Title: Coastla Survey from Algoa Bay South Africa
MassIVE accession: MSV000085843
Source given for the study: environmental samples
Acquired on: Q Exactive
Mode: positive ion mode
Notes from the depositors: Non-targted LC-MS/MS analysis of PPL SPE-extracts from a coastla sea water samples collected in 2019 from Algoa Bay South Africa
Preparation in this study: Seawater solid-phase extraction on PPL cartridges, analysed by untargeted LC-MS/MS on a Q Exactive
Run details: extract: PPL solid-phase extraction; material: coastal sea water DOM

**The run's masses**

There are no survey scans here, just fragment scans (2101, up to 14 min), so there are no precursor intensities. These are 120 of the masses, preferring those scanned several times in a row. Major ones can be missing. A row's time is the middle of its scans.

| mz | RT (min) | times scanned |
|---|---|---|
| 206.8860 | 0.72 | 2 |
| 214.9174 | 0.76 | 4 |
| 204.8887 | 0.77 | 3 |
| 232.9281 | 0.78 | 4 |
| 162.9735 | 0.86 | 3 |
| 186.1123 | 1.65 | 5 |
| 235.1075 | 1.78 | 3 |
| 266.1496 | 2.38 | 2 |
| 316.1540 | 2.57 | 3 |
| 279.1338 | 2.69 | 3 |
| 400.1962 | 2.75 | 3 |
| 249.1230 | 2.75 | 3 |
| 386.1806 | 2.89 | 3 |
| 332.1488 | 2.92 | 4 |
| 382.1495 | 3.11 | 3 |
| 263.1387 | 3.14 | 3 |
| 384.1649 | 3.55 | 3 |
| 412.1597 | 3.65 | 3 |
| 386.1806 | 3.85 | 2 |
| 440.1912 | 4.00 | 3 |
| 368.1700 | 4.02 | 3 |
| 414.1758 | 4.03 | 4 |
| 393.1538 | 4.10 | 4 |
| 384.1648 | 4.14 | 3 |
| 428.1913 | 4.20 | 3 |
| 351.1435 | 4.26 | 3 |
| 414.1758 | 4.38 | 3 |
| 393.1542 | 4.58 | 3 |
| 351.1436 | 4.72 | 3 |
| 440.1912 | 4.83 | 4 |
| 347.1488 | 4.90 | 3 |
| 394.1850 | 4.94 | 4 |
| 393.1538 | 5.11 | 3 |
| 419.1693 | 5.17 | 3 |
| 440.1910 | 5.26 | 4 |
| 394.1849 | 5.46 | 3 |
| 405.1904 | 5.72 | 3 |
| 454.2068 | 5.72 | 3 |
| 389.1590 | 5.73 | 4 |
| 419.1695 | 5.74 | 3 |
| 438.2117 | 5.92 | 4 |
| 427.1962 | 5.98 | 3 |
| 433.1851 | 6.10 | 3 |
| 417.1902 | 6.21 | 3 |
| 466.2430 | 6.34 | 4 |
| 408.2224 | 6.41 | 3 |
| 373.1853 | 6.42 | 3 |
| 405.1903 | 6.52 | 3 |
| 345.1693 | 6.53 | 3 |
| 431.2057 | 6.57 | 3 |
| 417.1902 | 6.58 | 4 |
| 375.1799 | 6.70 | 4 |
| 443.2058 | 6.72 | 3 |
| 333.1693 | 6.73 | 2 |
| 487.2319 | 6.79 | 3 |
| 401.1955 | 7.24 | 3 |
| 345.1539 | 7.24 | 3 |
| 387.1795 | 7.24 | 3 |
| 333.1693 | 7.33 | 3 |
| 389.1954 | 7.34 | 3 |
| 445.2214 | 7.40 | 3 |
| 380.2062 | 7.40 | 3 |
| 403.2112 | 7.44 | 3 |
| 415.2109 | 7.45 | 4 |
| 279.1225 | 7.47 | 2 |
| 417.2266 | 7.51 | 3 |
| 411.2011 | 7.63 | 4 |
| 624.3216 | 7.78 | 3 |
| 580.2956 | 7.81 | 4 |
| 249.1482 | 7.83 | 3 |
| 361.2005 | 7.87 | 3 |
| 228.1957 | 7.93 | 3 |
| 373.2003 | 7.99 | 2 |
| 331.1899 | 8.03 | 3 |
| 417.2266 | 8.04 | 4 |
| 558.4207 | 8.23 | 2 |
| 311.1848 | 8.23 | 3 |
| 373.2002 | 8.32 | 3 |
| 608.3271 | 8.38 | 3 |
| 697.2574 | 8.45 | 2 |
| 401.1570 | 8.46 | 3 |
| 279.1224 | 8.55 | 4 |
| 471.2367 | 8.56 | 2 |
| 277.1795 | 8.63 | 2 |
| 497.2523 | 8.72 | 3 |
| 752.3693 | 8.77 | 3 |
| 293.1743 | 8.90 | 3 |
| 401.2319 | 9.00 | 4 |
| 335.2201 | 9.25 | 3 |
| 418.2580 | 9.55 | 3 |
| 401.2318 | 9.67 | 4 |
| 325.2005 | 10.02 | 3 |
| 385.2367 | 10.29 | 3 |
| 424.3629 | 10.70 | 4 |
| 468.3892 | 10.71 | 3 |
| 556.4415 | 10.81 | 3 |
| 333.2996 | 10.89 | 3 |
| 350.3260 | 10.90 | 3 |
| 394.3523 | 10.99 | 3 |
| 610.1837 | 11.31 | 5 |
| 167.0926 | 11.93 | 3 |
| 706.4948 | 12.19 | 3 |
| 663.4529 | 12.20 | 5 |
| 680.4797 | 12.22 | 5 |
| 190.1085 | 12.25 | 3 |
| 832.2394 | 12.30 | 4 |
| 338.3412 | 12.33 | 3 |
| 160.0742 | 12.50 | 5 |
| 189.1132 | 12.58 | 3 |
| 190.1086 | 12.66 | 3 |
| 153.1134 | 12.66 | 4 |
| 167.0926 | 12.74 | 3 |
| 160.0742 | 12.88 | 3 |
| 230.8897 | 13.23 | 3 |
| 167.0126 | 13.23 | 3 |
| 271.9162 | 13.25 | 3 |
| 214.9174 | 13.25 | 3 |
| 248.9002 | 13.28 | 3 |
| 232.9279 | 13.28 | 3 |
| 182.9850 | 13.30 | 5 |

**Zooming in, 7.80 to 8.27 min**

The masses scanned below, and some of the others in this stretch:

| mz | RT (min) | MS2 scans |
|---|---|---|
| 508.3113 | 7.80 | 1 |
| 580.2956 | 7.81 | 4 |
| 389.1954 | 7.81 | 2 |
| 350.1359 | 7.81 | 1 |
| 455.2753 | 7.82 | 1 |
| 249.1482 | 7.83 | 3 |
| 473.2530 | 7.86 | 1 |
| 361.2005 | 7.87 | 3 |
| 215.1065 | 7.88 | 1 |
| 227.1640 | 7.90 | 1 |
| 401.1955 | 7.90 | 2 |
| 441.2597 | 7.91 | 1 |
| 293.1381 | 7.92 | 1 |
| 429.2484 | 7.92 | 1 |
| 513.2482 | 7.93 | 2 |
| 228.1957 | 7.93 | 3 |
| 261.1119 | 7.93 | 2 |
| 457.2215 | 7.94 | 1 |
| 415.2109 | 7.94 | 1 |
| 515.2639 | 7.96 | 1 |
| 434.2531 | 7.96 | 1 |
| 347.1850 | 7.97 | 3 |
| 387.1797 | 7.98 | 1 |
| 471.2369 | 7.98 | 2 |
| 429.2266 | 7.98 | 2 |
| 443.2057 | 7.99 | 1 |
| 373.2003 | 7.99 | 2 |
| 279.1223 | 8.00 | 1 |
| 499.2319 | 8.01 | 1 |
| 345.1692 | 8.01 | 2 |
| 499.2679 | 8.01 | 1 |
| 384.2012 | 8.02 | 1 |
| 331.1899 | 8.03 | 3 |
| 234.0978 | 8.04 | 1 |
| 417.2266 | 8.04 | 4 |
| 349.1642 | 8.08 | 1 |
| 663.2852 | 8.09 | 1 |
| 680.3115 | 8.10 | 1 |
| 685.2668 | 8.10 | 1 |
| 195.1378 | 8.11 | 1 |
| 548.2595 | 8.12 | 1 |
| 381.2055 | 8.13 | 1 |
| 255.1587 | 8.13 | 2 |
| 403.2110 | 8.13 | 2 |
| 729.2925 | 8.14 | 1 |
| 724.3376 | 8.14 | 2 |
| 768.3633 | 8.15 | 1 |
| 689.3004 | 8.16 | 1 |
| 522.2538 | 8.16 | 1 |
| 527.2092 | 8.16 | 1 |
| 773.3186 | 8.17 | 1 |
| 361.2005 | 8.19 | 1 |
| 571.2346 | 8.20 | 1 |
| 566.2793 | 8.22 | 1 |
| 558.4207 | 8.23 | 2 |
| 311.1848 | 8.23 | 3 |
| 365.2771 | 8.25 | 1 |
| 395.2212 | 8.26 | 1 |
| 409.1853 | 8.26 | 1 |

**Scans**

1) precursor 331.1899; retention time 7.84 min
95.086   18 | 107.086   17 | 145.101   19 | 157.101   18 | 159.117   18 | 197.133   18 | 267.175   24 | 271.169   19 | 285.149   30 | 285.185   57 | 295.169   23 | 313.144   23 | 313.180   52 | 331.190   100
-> The ion is C20H27O4+.
Peak formulas, by exact mass:
331.190 C20H27O4+ (precursor)
313.180 C20H25O3+ (loss of H2O)
295.169 C20H23O2+ (loss of 2 H2O)
285.185 C19H25O2+ (loss of CH2O2)
285.149 C18H21O3+ (loss of C2H6O)
267.175 C19H23O+ (loss of CH2O2 + H2O)
197.133 C15H17+
159.117 C12H15+
157.101 C12H13+
145.101 C11H13+
107.086 C8H11+
95.086 C7H11+

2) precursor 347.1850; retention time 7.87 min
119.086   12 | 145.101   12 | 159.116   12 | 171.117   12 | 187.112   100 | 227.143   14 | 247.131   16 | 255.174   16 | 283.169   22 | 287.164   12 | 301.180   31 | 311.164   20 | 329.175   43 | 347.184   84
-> The ion is C20H27O5+.
Peak formulas, by exact mass:
347.184 C20H27O5+ (precursor)
329.175 C20H25O4+ (loss of H2O)
311.164 C20H23O3+ (loss of 2 H2O)
301.180 C19H25O3+ (loss of CH2O2)
287.164 C18H23O3+ (loss of C2H4O2)
283.169 C19H23O2+ (loss of CH2O2 + H2O)
255.174 C18H23O+ (loss of C2H4O4)
227.143 C16H19O+
187.112 C13H15O+
171.117 C13H15+
159.116 C12H15+
145.101 C11H13+
119.086 C9H11+

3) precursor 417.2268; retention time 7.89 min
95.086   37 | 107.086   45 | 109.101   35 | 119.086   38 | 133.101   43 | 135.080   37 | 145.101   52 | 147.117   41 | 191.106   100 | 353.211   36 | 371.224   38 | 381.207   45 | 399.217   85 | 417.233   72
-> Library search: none. No confident formula. Neutral losses: H2O to 399.217, 2 H2O to 381.207, CH2O2 + H2O to 353.211. Low-mass fragments fit 147.117 C11H15+, 145.101 C11H13+, 133.101 C10H13+, 119.086 C9H11+, 109.101 C8H13+, 107.086 C8H11+, 95.086 C7H11+.

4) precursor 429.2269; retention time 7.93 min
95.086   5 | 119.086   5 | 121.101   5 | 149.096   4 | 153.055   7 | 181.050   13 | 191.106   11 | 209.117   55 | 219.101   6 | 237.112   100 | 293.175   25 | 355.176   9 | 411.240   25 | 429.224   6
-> Ion formula probably C25H33O6+.
Peak formulas, by exact mass:
429.224 C25H33O6+ (precursor)
293.175 C17H25O4+
237.112 C13H17O4+
219.101 C13H15O3+
209.117 C12H17O3+
191.106 C12H15O2+
181.050 C9H9O4+
153.055 C8H9O3+
149.096 C10H13O+
121.101 C9H13+
119.086 C9H11+
95.086 C7H11+

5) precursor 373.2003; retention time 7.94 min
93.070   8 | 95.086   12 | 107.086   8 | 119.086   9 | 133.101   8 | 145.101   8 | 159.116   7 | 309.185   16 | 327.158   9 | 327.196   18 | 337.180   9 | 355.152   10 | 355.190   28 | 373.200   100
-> The ion is C22H29O5+.
Peak formulas, by exact mass:
373.200 C22H29O5+ (precursor)
355.190 C22H27O4+ (loss of H2O)
337.180 C22H25O3+ (loss of 2 H2O)
327.196 C21H27O3+ (loss of CH2O2)
309.185 C21H25O2+ (loss of CH2O2 + H2O)
159.116 C12H15+
145.101 C11H13+
133.101 C10H13+
119.086 C9H11+
107.086 C8H11+
95.086 C7H11+
93.070 C7H9+

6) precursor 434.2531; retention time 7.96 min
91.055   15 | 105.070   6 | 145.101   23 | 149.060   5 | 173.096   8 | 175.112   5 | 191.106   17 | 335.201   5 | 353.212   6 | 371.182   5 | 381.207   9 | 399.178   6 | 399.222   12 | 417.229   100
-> Tentatively Hellebrigenin, CC12CCC3C(CCC4(O)CC(O)CCC34C=O)C1(O)CCC2c1ccc(=O)oc1 or a related isomer (C24H32O6, [M+NH4]+).
Peak formulas, by exact mass:
417.229 C24H33O6+ (loss of NH3)
381.207 C24H29O4+ (loss of 2 H2O + NH3)
353.212 C23H29O3+
335.201 C23H27O2+
191.106 C12H15O2+
175.112 C12H15O+
173.096 C12H13O+
149.060 C9H9O2+
145.101 C11H13+
105.070 C8H9+
91.055 C7H7+
Structure candidates for C24H32O6 [M+NH4]+, most likely first:
Hellebrigenin, CC12CCC3C(CCC4(O)CC(O)CCC34C=O)C1(O)CCC2c1ccc(=O)oc1 0.39
Arenobufagin, CC12CCC(O)CC1CCC1C2C(O)C(=O)C2(C)C(c3ccc(=O)oc3)CCC12O 0.24
Asperterpene F, C=C1CC2C3(C)CCC(=O)C(C)(C)C3C(=O)C(O)C2(C)C2C(=O)OC(C)C(=O)C12C 0.14
none of these 0.23

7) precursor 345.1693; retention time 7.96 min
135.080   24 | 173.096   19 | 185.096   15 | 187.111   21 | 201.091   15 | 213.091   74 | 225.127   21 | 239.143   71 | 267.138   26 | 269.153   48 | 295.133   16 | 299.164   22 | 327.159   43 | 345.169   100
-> The ion is C20H25O5+.
Peak formulas, by exact mass:
345.169 C20H25O5+ (precursor)
327.159 C20H23O4+ (loss of H2O)
299.164 C19H23O3+ (loss of CH2O2)
295.133 C19H19O3+
269.153 C18H21O2+ (loss of C2H4O3)
267.138 C18H19O2+ (loss of C2H6O3)
239.143 C17H19O+
225.127 C16H17O+
213.091 C14H13O2+
201.091 C13H13O2+
187.111 C13H15O+
185.096 C13H13O+
173.096 C12H13O+
135.080 C9H11O+

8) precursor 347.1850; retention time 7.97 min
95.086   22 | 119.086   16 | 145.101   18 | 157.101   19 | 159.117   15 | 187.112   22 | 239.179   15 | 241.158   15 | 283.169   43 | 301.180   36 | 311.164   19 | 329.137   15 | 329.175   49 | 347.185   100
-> The ion is C20H27O5+.
Peak formulas, by exact mass:
347.185 C20H27O5+ (precursor)
329.175 C20H25O4+ (loss of H2O)
301.180 C19H25O3+ (loss of CH2O2)
283.169 C19H23O2+ (loss of CH2O2 + H2O)
239.179 C18H23+
187.112 C13H15O+
159.117 C12H15+
157.101 C12H13+
145.101 C11H13+
119.086 C9H11+
95.086 C7H11+

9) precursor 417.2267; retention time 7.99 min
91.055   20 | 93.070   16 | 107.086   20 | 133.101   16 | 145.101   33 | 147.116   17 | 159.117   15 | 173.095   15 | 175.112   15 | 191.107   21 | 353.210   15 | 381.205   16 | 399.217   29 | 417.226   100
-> The ion is C24H33O6+.
Peak formulas, by exact mass:
417.226 C24H33O6+ (precursor)
399.217 C24H31O5+ (loss of H2O)
191.107 C12H15O2+
175.112 C12H15O+
173.095 C12H13O+
159.117 C12H15+
147.116 C11H15+
145.101 C11H13+
133.101 C10H13+
107.086 C8H11+
93.070 C7H9+
91.055 C7H7+

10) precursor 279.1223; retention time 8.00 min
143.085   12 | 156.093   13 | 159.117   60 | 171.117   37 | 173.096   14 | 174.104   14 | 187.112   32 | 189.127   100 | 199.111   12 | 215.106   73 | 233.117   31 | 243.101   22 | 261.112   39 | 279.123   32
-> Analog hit: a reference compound | CC1C(=O)OC2C1CCC1(C)C(=O)C(=O)C(O)C(C)C21 | [M+H]+ | delta -2.0157 | -H2. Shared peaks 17, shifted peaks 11. Formula C15H18O5, [M+H]+. Treat the relationship as a lead only.
Peak formulas, by exact mass:
279.123 C15H19O5+ (precursor)
261.112 C15H17O4+ (loss of H2O)
243.101 C15H15O3+ (loss of 2 H2O)
233.117 C14H17O3+ (loss of CH2O2)
215.106 C14H15O2+ (loss of CH2O2 + H2O)
199.111 C14H15O+ (loss of CH4O4)
189.127 C13H17O+ (loss of C2H2O4)
187.112 C13H15O+ (loss of C2H4O4)
174.104 C12H14O+•
173.096 C12H13O+
171.117 C13H15+
159.117 C12H15+
156.093 C12H12+•
143.085 C11H11+

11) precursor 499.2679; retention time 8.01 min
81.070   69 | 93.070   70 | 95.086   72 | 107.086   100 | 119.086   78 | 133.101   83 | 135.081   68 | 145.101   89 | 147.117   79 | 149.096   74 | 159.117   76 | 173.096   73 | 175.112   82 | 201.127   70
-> Ion formula probably C29H39O7+. A better scan would help confirm this.
Peak formulas, by exact mass:
201.127 C14H17O+
175.112 C12H15O+
173.096 C12H13O+
159.117 C12H15+
149.096 C10H13O+
147.117 C11H15+
145.101 C11H13+
135.081 C9H11O+
133.101 C10H13+
119.086 C9H11+
107.086 C8H11+
95.086 C7H11+
93.070 C7H9+
81.070 C6H9+

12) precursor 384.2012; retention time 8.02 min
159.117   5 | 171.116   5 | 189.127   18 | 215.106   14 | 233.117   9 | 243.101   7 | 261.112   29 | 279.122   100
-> C19H30NO7+; most likely C19H26O7 as [M+NH4]+. No structure assigned.
Peak formulas, by exact mass:
279.122 C15H19O5+
233.117 C14H17O3+
189.127 C13H17O+
171.116 C13H15+
159.117 C12H15+

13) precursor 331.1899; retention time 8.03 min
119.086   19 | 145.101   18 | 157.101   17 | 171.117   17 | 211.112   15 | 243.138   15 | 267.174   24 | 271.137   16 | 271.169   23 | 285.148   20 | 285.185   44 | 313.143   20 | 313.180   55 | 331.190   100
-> The ion is C20H27O4+.
Peak formulas, by exact mass:
331.190 C20H27O4+ (precursor)
313.180 C20H25O3+ (loss of H2O)
285.185 C19H25O2+ (loss of CH2O2)
285.148 C18H21O3+ (loss of C2H6O)
271.169 C18H23O2+ (loss of C2H4O2)
267.174 C19H23O+ (loss of CH2O2 + H2O)
243.138 C16H19O2+ (loss of C4H8O2)
211.112 C15H15O+
171.117 C13H15+
157.101 C12H13+
145.101 C11H13+
119.086 C9H11+

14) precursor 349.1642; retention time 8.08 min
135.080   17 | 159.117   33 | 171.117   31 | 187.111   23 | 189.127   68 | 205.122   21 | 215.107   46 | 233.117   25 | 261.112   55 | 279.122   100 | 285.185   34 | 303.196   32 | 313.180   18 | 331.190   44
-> C19H25O6+; most likely C19H24O6 as [M+H]+. No structure assigned.
Peak formulas, by exact mass:
279.122 C15H19O5+ (loss of C4H6O)
261.112 C15H17O4+ (loss of C4H8O2)
233.117 C14H17O3+
215.107 C14H15O2+
205.122 C13H17O2+
189.127 C13H17O+
187.111 C13H15O+
171.117 C13H15+
159.117 C12H15+
135.080 C9H11O+

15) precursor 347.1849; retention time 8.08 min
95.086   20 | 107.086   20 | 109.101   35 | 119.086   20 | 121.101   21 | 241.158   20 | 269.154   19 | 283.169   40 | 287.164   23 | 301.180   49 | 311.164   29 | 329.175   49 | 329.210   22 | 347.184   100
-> The ion is C20H27O5+.
Peak formulas, by exact mass:
347.184 C20H27O5+ (precursor)
329.175 C20H25O4+ (loss of H2O)
311.164 C20H23O3+ (loss of 2 H2O)
301.180 C19H25O3+ (loss of CH2O2)
287.164 C18H23O3+ (loss of C2H4O2)
283.169 C19H23O2+ (loss of CH2O2 + H2O)
269.154 C18H21O2+ (loss of C2H6O3)
121.101 C9H13+
119.086 C9H11+
109.101 C8H13+
107.086 C8H11+
95.086 C7H11+

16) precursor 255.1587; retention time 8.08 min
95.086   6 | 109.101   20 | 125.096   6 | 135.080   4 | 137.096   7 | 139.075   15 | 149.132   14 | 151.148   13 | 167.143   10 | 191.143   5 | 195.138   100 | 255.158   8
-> C14H23O4+; most likely C14H22O4 as [M+H]+. No structure assigned.
Peak formulas, by exact mass:
255.158 C14H23O4+ (precursor)
195.138 C12H19O2+ (loss of C2H4O2)
191.143 C13H19O+ (loss of CH2O2 + H2O)
167.143 C11H19O+ (loss of C3H4O3)
151.148 C11H19+
149.132 C11H17+
139.075 C8H11O2+
137.096 C9H13O+
135.080 C9H11O+
125.096 C8H13O+
109.101 C8H13+
95.086 C7H11+

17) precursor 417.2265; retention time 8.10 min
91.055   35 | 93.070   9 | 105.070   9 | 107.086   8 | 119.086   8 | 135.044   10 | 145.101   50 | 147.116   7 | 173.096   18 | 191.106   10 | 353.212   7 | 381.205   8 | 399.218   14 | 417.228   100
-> The ion is C24H33O6+.
Peak formulas, by exact mass:
417.228 C24H33O6+ (precursor)
399.218 C24H31O5+ (loss of H2O)
353.212 C23H29O3+ (loss of CH2O2 + H2O)
191.106 C12H15O2+
173.096 C12H13O+
147.116 C11H15+
145.101 C11H13+
135.044 C8H7O2+
119.086 C9H11+
107.086 C8H11+
105.070 C8H9+
93.070 C7H9+
91.055 C7H7+

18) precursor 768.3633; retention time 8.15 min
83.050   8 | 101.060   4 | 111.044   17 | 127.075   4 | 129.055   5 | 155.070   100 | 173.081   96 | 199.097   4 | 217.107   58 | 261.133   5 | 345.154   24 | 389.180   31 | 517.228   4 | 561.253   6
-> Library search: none. No confident formula. Low-mass fragments fit 155.070 C8H11O3+, 111.044 C6H7O2+, 83.050 C5H7O+.

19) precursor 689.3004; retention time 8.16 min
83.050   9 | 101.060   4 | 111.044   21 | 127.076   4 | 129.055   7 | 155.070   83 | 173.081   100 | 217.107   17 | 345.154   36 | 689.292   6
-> Ion formula probably C32H49O16+.
Peak formulas, by exact mass:
345.154 C16H25O8+
217.107 C10H17O5+
173.081 C8H13O4+
155.070 C8H11O3+
129.055 C6H9O3+
127.076 C7H11O2+
111.044 C6H7O2+
101.060 C5H9O2+
83.050 C5H7O+

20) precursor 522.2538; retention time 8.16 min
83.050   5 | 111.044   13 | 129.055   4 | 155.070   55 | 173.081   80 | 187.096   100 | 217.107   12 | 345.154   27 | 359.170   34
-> C23H40NO12+; most likely C23H36O12 as [M+NH4]+. No structure assigned. Class: Carboxylic acids and derivatives.
Peak formulas, by exact mass:
359.170 C17H27O8+
345.154 C16H25O8+
217.107 C10H17O5+
187.096 C9H15O4+
173.081 C8H13O4+
155.070 C8H11O3+
129.055 C6H9O3+
111.044 C6H7O2+
83.050 C5H7O+

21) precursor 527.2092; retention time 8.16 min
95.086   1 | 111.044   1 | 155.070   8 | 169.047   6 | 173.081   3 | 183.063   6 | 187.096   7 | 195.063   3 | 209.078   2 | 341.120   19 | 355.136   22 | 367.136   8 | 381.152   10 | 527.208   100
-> Comes out with scan 20, and together they fit one molecule, C23H36O12, as [M+NH4]+ there and [M+Na]+ here. The ion is then C23H36NaO12+.
Peak formulas, by exact mass:
527.208 C23H36NaO12+ (precursor)
381.152 C17H26NaO8+
367.136 C16H24NaO8+
355.136 C15H24NaO8+
341.120 C14H22NaO8+
209.078 C9H14NaO4+
195.063 C8H12NaO4+
187.096 C9H15O4+
183.063 C7H12NaO4+
173.081 C8H13O4+
169.047 C6H10NaO4+
155.070 C8H11O3+
111.044 C6H7O2+
95.086 C7H11+

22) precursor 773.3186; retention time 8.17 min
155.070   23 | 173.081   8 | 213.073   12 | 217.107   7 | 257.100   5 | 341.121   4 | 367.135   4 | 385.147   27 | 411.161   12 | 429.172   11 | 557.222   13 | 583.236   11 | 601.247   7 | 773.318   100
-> Ion formula probably C34H54NaO18+.
Peak formulas, by exact mass:
773.318 C34H54NaO18+ (precursor)
601.247 C26H42NaO14+
583.236 C26H40NaO13+
557.222 C24H38NaO13+
385.147 C16H26NaO9+
341.121 C14H22NaO8+
257.100 C10H18NaO6+
217.107 C10H17O5+
213.073 C8H14NaO5+
173.081 C8H13O4+
155.070 C8H11O3+
Structure candidates for C34H54O18 [M+Na]+, most likely first:
O=C(CCCCC(=O)OCCOC(=O)CCCCC(=O)OCCOC(=O)CCCCC(=O)OCCOC(=O)CCCCC(=O)OCCO)OCCO (in silico) 0.10
none of these 0.90

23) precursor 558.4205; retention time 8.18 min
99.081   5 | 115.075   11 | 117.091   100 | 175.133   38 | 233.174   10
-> [M+NH4]+ of C27H56O10; best candidate, uncertain: PPG (9), CC(O)COC(C)COC(C)COC(C)COC(C)COC(C)COC(C)COC(C)COC(C)CO. Class: Organooxygen compounds.
Peak formulas, by exact mass:
233.174 C12H25O4+
175.133 C9H19O3+
117.091 C6H13O2+
115.075 C6H11O2+
99.081 C6H11O+
Structure candidates for C27H56O10 [M+NH4]+, most likely first:
PPG (9), CC(O)COC(C)COC(C)COC(C)COC(C)COC(C)COC(C)COC(C)COC(C)CO 0.64
none of these 0.36

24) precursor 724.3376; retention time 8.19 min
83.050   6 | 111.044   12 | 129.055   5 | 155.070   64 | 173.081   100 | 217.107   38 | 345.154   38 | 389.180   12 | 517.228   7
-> C32H54NO17+; most likely C32H50O17 as [M+NH4]+. No structure assigned. Class: Carboxylic acids and derivatives.
Peak formulas, by exact mass:
517.228 C24H37O12+
389.180 C18H29O9+
345.154 C16H25O8+
217.107 C10H17O5+
173.081 C8H13O4+
155.070 C8H11O3+
129.055 C6H9O3+
111.044 C6H7O2+
83.050 C5H7O+

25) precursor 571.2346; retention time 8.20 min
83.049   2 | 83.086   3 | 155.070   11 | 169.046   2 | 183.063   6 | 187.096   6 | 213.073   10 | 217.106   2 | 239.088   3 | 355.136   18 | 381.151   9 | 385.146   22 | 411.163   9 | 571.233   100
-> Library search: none. No confident formula. Low-mass fragments fit 155.070 C8H11O3+, 83.086 C6H11+, 83.049 C5H7O+.

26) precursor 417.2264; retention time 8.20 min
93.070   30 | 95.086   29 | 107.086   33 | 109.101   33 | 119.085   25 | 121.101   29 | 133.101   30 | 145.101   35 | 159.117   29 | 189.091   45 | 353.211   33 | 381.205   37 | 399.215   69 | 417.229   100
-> The ion is C24H33O6+.
Peak formulas, by exact mass:
417.229 C24H33O6+ (precursor)
353.211 C23H29O3+ (loss of CH2O2 + H2O)
189.091 C12H13O2+
159.117 C12H15+
145.101 C11H13+
133.101 C10H13+
121.101 C9H13+
119.085 C9H11+
109.101 C8H13+
107.086 C8H11+
95.086 C7H11+
93.070 C7H9+

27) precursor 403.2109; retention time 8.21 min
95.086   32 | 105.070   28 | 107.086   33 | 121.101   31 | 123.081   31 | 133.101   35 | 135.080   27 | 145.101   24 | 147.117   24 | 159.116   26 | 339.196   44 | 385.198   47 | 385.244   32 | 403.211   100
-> The ion is C23H31O6+.
Peak formulas, by exact mass:
403.211 C23H31O6+ (precursor)
339.196 C22H27O3+ (loss of CH2O2 + H2O)
159.116 C12H15+
147.117 C11H15+
145.101 C11H13+
135.080 C9H11O+
133.101 C10H13+
123.081 C8H11O+
121.101 C9H13+
107.086 C8H11+
105.070 C8H9+
95.086 C7H11+

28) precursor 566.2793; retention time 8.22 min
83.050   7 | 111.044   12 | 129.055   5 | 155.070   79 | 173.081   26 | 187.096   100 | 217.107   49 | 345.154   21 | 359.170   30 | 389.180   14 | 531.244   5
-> C25H44NO13+; most likely C25H40O13 as [M+NH4]+. No structure assigned.
Peak formulas, by exact mass:
531.244 C25H39O12+ (loss of H2O + NH3)
389.180 C18H29O9+
359.170 C17H27O8+
345.154 C16H25O8+
217.107 C10H17O5+
187.096 C9H15O4+
173.081 C8H13O4+
155.070 C8H11O3+
129.055 C6H9O3+
111.044 C6H7O2+
83.050 C5H7O+

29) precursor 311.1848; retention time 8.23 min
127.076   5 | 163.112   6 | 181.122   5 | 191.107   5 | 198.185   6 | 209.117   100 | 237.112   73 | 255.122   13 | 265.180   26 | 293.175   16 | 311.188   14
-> The ion is C17H27O5+.
Peak formulas, by exact mass:
311.188 C17H27O5+ (precursor)
293.175 C17H25O4+ (loss of H2O)
265.180 C16H25O3+ (loss of CH2O2)
255.122 C13H19O5+ (loss of C4H8)
237.112 C13H17O4+ (loss of C4H10O)
209.117 C12H17O3+
191.107 C12H15O2+
181.122 C11H17O2+
163.112 C11H15O+
127.076 C7H11O2+

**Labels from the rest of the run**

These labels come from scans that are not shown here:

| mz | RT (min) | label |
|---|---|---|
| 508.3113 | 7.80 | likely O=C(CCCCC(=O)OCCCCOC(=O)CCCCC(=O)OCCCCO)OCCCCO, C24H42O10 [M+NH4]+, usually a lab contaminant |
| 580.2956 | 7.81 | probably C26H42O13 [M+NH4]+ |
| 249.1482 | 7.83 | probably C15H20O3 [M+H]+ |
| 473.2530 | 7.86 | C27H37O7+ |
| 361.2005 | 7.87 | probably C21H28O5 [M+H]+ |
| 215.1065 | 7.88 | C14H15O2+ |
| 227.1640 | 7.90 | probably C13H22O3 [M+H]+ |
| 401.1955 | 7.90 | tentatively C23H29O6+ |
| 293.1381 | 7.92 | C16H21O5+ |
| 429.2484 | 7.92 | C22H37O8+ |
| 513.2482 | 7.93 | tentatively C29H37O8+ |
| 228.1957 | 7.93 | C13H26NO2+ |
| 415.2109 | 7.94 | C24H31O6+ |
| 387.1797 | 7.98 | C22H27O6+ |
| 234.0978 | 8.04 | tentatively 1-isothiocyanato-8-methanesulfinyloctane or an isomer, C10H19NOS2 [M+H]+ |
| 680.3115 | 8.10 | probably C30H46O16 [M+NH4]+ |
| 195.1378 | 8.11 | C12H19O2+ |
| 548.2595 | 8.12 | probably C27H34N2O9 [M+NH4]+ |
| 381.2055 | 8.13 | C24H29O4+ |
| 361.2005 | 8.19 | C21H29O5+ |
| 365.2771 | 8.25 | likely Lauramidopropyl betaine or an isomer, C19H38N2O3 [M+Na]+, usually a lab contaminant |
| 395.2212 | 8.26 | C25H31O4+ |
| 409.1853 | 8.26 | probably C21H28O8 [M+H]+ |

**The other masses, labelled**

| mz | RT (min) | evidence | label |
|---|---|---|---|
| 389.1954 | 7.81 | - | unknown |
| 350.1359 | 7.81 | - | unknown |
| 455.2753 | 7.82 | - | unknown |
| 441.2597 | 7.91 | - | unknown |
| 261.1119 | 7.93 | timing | probably [M+H-H2O]+ of the molecule that gives 279.1223 (C15H18O5) |
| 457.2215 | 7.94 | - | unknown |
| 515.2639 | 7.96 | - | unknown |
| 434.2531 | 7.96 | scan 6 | tentatively Hellebrigenin or an isomer, C24H32O6 [M+NH4]+ |
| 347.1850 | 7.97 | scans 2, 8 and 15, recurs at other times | C20H27O5+ (perhaps background, or a peak's tail) |
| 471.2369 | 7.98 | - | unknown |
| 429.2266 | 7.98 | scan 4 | tentatively C25H33O6+ |
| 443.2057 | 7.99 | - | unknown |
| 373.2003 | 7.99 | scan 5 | C22H29O5+ |
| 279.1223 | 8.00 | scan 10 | probably C15H18O5 [M+H]+ |
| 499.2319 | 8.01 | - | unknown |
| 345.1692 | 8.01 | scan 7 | C20H25O5+ |
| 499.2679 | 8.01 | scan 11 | tentatively C29H39O7+ |
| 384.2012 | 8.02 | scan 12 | probably C19H26O7 [M+NH4]+ |
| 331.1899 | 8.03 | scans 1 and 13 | C20H27O4+ |
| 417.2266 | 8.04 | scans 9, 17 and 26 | C24H33O6+ |
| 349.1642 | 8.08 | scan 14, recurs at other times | probably C19H24O6 [M+H]+ (perhaps background, or a peak's tail) |
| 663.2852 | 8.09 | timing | probably [M+H]+ of the molecule that gives 680.3115 (C30H46O16) |
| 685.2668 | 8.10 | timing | probably [M+Na]+ of the molecule that gives 680.3115 (C30H46O16) |
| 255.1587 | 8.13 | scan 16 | probably C14H22O4 [M+H]+ |
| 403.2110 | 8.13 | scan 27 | C23H31O6+ |
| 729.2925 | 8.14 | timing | probably [M+Na]+ of the molecule that gives 724.3376 (C32H50O17) |
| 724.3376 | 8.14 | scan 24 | probably C32H50O17 [M+NH4]+ |
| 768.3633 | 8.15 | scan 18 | unknown |
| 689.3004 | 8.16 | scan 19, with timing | probably [M+H-H2O]+ of the molecule that gives 724.3376 (C32H50O17) |
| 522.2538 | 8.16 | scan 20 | probably C23H36O12 [M+NH4]+ |
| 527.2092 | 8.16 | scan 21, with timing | probably [M+Na]+ of the molecule that gives 522.2538 (C23H36O12) |
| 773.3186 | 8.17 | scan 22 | tentatively C34H54NaO18+ |
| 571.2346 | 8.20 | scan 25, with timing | probably [M+Na]+ of the molecule that gives 566.2793 (C25H40O13) |
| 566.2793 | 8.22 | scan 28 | probably C25H40O13 [M+NH4]+ |
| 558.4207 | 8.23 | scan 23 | tentatively PPG (9), C27H56O10 [M+NH4]+, usually a lab contaminant |
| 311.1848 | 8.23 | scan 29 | C17H27O5+ |

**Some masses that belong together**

- At 8.00 min, 2 masses probably come from one molecule, C15H18O5: 279.1223 [M+H]+ and 261.1119 [M+H-H2O]+.
- At 8.10 min, 3 masses probably come from one molecule, C30H46O16: 680.3115 [M+NH4]+, 663.2852 [M+H]+ and 685.2668 [M+Na]+.
- At 8.14 min, 3 masses probably come from one molecule, C32H50O17: 724.3376 [M+NH4]+, 729.2925 [M+Na]+ and 689.3004 [M+H-H2O]+.
- At 8.16 min, 2 masses probably come from one molecule, C23H36O12: 522.2538 [M+NH4]+ and 527.2092 [M+Na]+.
- At 8.22 min, 2 masses probably come from one molecule, C25H40O13: 566.2793 [M+NH4]+ and 571.2346 [M+Na]+.